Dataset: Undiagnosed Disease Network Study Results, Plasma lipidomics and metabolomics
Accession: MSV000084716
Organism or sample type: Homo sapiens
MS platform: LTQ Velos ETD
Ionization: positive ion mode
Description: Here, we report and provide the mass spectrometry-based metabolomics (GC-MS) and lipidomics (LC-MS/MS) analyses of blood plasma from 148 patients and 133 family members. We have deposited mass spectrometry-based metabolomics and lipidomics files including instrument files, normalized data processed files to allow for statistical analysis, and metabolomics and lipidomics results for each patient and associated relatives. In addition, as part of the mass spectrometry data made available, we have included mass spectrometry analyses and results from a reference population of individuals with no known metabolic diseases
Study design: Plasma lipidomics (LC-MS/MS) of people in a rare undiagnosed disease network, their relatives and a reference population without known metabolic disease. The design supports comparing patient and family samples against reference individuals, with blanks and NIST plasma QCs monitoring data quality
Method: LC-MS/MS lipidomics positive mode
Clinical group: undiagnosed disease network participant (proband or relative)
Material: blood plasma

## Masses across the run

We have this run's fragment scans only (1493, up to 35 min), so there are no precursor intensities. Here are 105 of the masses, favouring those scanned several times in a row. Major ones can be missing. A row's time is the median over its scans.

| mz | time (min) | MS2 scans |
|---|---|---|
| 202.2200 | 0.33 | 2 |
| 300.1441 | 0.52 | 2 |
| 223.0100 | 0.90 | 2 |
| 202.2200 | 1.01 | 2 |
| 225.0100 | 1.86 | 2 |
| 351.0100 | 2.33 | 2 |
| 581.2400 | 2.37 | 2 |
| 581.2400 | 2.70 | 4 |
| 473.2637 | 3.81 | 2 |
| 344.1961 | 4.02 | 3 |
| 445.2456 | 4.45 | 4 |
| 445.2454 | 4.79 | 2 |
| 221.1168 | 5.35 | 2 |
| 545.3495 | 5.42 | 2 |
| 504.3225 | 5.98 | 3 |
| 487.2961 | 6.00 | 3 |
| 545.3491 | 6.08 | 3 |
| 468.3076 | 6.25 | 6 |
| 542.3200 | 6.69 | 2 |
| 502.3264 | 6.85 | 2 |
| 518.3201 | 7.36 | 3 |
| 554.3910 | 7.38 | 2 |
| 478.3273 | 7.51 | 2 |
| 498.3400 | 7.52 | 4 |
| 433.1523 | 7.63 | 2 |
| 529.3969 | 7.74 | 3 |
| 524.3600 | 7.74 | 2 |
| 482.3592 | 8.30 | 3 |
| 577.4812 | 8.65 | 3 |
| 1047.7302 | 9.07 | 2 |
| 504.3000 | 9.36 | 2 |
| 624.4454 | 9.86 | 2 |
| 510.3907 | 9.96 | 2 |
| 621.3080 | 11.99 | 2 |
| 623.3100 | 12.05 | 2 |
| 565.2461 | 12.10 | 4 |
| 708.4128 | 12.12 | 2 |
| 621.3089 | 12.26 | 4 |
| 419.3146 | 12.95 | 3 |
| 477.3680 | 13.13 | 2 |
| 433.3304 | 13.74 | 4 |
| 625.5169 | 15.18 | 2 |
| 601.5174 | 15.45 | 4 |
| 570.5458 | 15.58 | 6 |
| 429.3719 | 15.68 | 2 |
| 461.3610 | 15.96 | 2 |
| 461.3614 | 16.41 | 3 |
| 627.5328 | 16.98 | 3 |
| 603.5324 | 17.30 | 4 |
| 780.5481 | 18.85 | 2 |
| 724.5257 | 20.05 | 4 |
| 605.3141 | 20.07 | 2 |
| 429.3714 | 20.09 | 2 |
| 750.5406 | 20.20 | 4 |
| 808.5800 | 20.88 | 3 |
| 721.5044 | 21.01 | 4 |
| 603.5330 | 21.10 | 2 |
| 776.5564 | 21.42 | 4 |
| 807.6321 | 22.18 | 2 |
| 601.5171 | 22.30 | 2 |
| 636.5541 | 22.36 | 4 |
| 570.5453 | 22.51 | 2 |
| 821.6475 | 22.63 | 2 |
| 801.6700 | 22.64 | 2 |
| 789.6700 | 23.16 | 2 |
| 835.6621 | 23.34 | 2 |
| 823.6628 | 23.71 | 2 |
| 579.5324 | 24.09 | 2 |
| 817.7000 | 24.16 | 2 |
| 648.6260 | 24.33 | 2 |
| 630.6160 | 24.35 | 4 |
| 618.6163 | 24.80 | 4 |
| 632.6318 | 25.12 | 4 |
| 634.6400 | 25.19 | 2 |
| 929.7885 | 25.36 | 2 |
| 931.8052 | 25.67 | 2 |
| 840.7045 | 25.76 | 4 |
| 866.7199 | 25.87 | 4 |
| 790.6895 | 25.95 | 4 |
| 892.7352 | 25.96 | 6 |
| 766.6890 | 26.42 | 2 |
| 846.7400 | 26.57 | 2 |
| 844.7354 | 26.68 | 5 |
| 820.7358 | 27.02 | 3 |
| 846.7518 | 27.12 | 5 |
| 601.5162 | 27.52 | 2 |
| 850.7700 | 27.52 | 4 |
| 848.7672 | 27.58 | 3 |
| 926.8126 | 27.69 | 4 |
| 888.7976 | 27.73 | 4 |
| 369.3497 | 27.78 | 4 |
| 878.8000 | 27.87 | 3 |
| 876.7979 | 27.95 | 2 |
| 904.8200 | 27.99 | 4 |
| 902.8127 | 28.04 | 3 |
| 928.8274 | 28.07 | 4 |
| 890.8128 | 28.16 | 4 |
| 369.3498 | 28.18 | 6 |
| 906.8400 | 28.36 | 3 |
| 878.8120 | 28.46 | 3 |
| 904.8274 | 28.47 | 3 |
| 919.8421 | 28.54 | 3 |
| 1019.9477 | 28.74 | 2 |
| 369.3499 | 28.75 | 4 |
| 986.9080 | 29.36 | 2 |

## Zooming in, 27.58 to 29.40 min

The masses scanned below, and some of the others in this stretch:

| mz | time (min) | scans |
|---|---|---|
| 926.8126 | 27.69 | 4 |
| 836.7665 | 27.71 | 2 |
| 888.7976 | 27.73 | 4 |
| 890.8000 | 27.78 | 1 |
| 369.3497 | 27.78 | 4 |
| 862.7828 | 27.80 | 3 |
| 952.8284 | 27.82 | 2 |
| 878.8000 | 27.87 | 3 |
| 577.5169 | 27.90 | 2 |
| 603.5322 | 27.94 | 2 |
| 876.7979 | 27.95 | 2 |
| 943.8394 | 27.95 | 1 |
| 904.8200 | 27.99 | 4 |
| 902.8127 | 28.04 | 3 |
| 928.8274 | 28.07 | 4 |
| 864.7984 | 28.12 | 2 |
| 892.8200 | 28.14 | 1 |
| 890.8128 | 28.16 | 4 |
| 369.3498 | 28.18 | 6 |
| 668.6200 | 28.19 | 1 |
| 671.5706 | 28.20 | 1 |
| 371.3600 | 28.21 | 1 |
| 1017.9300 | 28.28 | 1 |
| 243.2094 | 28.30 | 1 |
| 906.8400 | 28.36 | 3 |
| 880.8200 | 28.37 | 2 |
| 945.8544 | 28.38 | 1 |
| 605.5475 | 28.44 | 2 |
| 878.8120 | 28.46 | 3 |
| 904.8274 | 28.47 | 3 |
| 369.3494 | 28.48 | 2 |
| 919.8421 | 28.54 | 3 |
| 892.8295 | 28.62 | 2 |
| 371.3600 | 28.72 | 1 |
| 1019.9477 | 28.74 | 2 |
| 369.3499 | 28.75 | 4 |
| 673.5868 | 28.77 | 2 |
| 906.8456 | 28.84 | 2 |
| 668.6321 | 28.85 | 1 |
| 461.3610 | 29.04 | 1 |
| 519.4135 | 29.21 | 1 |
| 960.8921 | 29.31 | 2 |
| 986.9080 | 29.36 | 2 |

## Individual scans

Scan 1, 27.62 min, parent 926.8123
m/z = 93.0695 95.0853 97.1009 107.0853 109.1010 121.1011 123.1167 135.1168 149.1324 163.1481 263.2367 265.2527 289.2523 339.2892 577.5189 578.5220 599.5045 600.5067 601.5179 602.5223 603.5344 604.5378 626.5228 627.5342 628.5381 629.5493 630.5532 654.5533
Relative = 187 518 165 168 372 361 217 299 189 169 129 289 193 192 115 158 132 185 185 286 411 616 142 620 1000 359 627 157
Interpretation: [M+NH4]+ of TG 56:5, C59H104O6 (rule-based lipid annotation).
Peak formulas, by exact mass: m/z 629.5493 C41H73O4+; m/z 627.5342 C41H71O4+; m/z 626.5228 C41H70O4+•; m/z 603.5344 C39H71O4+; m/z 601.5179 C39H69O4+; m/z 599.5045 C39H67O4+; m/z 577.5189 C37H69O4+; m/z 339.2892 C21H39O3+; m/z 289.2523 C20H33O+; m/z 265.2527 C18H33O+; m/z 263.2367 C18H31O+; m/z 163.1481 C12H19+; m/z 149.1324 C11H17+; m/z 135.1168 C10H15+; m/z 123.1167 C9H15+; m/z 121.1011 C9H13+; m/z 109.1010 C8H13+; m/z 107.0853 C8H11+; m/z 97.1009 C7H13+; m/z 95.0853 C7H11+; m/z 93.0695 C7H9+

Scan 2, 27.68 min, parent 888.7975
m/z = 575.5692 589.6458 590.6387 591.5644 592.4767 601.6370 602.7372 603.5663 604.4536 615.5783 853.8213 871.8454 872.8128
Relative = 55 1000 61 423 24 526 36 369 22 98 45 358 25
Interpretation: Ion formula probably C56H106NO6+.

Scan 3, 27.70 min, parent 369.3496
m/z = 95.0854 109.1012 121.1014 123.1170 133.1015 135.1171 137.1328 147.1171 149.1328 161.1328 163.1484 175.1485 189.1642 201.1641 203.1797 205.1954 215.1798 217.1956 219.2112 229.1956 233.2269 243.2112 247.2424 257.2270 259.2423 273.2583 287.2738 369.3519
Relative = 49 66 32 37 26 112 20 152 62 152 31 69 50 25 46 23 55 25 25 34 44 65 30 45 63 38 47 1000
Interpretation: The ion is C27H45+.
Peak formulas, by exact mass: m/z 369.3519 C27H45+ (precursor); m/z 287.2738 C21H35+ (loss of C6H10); m/z 273.2583 C20H33+ (loss of C7H12); m/z 259.2423 C19H31+; m/z 257.2270 C19H29+; m/z 247.2424 C18H31+; m/z 243.2112 C18H27+; m/z 233.2269 C17H29+; m/z 229.1956 C17H25+; m/z 219.2112 C16H27+; m/z 217.1956 C16H25+; m/z 215.1798 C16H23+; m/z 205.1954 C15H25+; m/z 203.1797 C15H23+; m/z 201.1641 C15H21+; m/z 189.1642 C14H21+; m/z 175.1485 C13H19+; m/z 163.1484 C12H19+; m/z 161.1328 C12H17+; m/z 149.1328 C11H17+; m/z 147.1171 C11H15+; m/z 137.1328 C10H17+; m/z 135.1171 C10H15+; m/z 133.1015 C10H13+; m/z 123.1170 C9H15+; m/z 121.1014 C9H13+; m/z 109.1012 C8H13+; m/z 95.0854 C7H11+

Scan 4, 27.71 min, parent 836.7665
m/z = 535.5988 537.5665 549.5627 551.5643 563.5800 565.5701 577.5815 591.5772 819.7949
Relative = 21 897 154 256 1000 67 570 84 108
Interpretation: Ion formula probably C52H102NO6+. A better scan would help confirm this.

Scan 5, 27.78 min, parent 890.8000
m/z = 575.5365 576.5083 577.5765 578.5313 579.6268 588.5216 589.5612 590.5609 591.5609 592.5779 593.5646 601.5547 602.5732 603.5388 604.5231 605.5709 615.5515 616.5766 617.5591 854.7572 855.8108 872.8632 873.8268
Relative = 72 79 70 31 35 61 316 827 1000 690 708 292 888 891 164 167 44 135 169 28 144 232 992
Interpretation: Ion formula probably C56H106NO6+. The selected precursor is its M+2 isotope peak.

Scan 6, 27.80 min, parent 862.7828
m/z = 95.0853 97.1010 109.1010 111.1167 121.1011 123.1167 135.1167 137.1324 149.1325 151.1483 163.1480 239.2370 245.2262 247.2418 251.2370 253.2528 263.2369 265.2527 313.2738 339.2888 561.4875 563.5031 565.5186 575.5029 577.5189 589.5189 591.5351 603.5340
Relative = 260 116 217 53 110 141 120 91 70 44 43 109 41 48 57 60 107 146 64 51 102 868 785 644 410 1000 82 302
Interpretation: Lipid: TG 51:2 (C54H100O6, [M+NH4]+). Sum composition; the individual chains are not resolved.
Peak formulas, by exact mass: m/z 603.5340 C39H71O4+; m/z 591.5351 C38H71O4+; m/z 589.5189 C38H69O4+; m/z 577.5189 C37H69O4+; m/z 575.5029 C37H67O4+; m/z 565.5186 C36H69O4+; m/z 563.5031 C36H67O4+; m/z 561.4875 C36H65O4+; m/z 339.2888 C21H39O3+; m/z 313.2738 C19H37O3+; m/z 265.2527 C18H33O+; m/z 263.2369 C18H31O+; m/z 253.2528 C17H33O+; m/z 251.2370 C17H31O+; m/z 247.2418 C18H31+; m/z 245.2262 C18H29+; m/z 239.2370 C16H31O+; m/z 163.1480 C12H19+; m/z 151.1483 C11H19+; m/z 149.1325 C11H17+; m/z 137.1324 C10H17+; m/z 135.1167 C10H15+; m/z 123.1167 C9H15+; m/z 121.1011 C9H13+; m/z 111.1167 C8H15+; m/z 109.1010 C8H13+; m/z 97.1010 C7H13+; m/z 95.0853 C7H11+

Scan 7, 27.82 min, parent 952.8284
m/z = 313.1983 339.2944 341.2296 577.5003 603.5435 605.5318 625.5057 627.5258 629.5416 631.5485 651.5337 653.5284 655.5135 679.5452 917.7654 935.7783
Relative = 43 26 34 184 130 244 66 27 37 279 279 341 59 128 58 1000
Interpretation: The ion is C61H110NO6+. A better scan would help confirm this. Much of the strong signal is not assigned to this ion.

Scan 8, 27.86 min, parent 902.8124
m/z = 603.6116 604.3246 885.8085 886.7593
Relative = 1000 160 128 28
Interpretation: The ion is C57H108NO6+.

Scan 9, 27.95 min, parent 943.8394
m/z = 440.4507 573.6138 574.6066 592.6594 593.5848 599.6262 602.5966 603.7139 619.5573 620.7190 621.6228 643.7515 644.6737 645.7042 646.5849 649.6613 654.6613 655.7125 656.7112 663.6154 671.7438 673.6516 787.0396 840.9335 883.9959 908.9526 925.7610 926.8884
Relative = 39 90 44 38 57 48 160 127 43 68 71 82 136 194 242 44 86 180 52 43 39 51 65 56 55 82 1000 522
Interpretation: Ion formula probably C59H111N2O6+. Another ion of the same compound would help confirm this.

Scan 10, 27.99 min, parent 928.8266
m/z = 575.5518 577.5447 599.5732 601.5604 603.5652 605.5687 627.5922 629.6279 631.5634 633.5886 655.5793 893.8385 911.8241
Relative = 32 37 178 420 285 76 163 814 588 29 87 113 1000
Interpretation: The ion is C59H110NO6+.
Peak formulas, by exact mass: m/z 911.8241 C59H109NO5+•; m/z 631.5634 C41H75O4+; m/z 627.5922 C39H79O5+; m/z 599.5732 C41H75O2+

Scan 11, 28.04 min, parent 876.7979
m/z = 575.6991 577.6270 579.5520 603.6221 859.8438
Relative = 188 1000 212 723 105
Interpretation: The ion is C55H106NO6+. A better scan would help confirm this.

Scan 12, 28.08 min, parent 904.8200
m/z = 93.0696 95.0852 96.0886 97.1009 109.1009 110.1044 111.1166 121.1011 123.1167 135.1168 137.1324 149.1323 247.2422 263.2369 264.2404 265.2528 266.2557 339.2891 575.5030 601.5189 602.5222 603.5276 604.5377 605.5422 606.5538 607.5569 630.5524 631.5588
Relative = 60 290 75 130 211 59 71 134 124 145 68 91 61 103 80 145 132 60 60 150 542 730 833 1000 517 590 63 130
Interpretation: The ion is C57H108NO6+. The selected precursor is its M+2 isotope peak.

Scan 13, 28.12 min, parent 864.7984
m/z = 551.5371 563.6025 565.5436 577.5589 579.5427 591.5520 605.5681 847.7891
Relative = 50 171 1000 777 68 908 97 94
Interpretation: Ion formula probably C54H106NO6+. A better scan would help confirm this.

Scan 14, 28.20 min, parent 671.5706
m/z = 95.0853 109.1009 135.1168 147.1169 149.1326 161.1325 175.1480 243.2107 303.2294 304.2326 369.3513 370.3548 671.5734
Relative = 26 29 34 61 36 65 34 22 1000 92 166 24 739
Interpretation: A weak lead: CE 18:2, C45H76O2, [M+Na]+.
Peak formulas, by exact mass: m/z 671.5734 C45H76NaO2+ (precursor); m/z 369.3513 C27H45+; m/z 303.2294 C18H32NaO2+; m/z 161.1325 C12H17+; m/z 147.1169 C11H15+

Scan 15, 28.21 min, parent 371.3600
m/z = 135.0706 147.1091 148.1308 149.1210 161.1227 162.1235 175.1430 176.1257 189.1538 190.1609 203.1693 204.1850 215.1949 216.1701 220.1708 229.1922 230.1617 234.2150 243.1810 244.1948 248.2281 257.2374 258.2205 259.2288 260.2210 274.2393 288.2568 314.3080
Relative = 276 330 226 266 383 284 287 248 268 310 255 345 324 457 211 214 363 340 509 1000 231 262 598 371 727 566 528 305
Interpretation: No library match. No confident formula. Low-mass fragments fit 162.1235 C6H16N3O2+.

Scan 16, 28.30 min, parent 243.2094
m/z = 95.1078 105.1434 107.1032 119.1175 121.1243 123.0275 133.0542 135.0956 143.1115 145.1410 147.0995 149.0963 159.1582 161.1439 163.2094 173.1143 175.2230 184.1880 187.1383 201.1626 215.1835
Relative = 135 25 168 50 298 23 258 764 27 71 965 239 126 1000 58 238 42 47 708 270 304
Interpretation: The ion is C18H27+. A better scan would help confirm this. Much of the strong signal is not assigned to this ion.

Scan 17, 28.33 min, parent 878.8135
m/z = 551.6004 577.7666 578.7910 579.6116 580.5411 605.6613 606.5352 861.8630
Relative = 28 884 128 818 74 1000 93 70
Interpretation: C55H108NO6+; most likely C55H104O6 as [M+NH4]+. No structure assigned.

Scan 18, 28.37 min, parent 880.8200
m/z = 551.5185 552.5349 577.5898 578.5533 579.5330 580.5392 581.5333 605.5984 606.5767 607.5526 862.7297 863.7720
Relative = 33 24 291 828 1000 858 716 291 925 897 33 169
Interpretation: Ion formula probably C55H108NO6+. The selected precursor is its M+2 isotope peak.

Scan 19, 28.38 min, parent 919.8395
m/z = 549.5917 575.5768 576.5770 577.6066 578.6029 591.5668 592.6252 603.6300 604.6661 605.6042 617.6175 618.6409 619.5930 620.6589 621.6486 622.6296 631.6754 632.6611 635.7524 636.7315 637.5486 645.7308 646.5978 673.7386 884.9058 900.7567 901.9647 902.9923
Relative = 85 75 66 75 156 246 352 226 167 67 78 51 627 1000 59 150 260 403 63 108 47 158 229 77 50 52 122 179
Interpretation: The ion is C57H111N2O6+. Another ion of the same compound would help confirm this.
Peak formulas, by exact mass: m/z 646.5978 C38H80NO6+; m/z 637.5486 C38H73N2O5+; m/z 631.6754 C44H87O+; m/z 575.5768 C39H75O2+

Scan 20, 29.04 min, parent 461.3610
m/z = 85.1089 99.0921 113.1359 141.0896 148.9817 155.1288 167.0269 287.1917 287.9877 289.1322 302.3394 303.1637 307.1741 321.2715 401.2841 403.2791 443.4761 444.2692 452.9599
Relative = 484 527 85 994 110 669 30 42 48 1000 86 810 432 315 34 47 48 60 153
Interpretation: Ion formula probably C29H49O4+. Another ion of the same compound would help confirm this. Much of the strong signal is not assigned to this ion.

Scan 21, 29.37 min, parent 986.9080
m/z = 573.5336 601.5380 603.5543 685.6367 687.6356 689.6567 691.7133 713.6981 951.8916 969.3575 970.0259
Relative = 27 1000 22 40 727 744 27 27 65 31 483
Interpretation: The ion is C63H120NO6+. Likely class: Glycerolipids.
Peak formulas, by exact mass: m/z 601.5380 C36H73O6+

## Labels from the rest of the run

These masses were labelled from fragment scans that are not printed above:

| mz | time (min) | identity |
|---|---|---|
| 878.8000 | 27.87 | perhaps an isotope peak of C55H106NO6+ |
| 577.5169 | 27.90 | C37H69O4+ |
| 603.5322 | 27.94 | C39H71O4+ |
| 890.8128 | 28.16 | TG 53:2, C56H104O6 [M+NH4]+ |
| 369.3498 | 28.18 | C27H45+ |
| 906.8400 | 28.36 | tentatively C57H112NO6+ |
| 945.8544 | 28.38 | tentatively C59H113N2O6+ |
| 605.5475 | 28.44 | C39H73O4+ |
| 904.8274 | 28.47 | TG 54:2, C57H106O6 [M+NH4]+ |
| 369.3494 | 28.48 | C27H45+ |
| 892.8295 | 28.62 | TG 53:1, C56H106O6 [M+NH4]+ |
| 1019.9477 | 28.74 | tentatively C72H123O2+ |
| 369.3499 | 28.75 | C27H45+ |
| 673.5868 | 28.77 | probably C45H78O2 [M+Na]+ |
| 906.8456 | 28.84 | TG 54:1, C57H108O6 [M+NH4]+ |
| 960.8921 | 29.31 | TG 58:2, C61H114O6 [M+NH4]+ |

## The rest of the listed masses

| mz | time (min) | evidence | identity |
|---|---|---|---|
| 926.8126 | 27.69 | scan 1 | TG 56:5, C59H104O6 [M+NH4]+ |
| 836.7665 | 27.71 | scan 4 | tentatively C52H102NO6+ |
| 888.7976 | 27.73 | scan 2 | tentatively C56H106NO6+ |
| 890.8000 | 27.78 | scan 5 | perhaps an isotope peak of C56H106NO6+ |
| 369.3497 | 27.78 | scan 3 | C27H45+ |
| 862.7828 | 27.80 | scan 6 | TG 51:2, C54H100O6 [M+NH4]+ |
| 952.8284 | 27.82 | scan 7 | probably C61H110NO6+ (the spectrum may be mixed) |
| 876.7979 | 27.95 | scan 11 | probably C55H106NO6+ |
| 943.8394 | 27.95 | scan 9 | tentatively C59H111N2O6+ |
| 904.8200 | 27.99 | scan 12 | perhaps an isotope peak of C57H108NO6+ |
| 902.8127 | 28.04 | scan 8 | probably C57H108NO6+ |
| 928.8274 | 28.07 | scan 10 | C59H110NO6+ |
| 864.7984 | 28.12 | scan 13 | tentatively C54H106NO6+ |
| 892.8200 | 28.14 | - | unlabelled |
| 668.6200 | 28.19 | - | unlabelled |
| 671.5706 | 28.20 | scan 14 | tentatively CE 18:2, C45H76O2 [M+Na]+ |
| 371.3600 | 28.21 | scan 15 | unlabelled |
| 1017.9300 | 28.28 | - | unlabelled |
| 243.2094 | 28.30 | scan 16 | probably C18H27+ (the spectrum may be mixed) |
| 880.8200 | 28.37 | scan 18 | perhaps an isotope peak of C55H108NO6+ |
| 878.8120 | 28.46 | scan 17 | probably C55H104O6 [M+NH4]+ |
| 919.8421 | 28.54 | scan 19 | probably C57H111N2O6+ |
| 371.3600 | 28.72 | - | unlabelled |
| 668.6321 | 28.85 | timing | probably [M+NH4]+ of the molecule that gives 673.5868 (C45H78O2) |
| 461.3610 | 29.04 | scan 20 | tentatively C29H49O4+ (the spectrum may be mixed) |
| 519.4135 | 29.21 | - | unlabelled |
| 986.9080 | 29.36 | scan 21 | C63H120NO6+ |

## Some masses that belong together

- At 28.77 min, 2 masses probably come from one molecule, C45H78O2: 673.5868 [M+Na]+ and 668.6321 [M+NH4]+.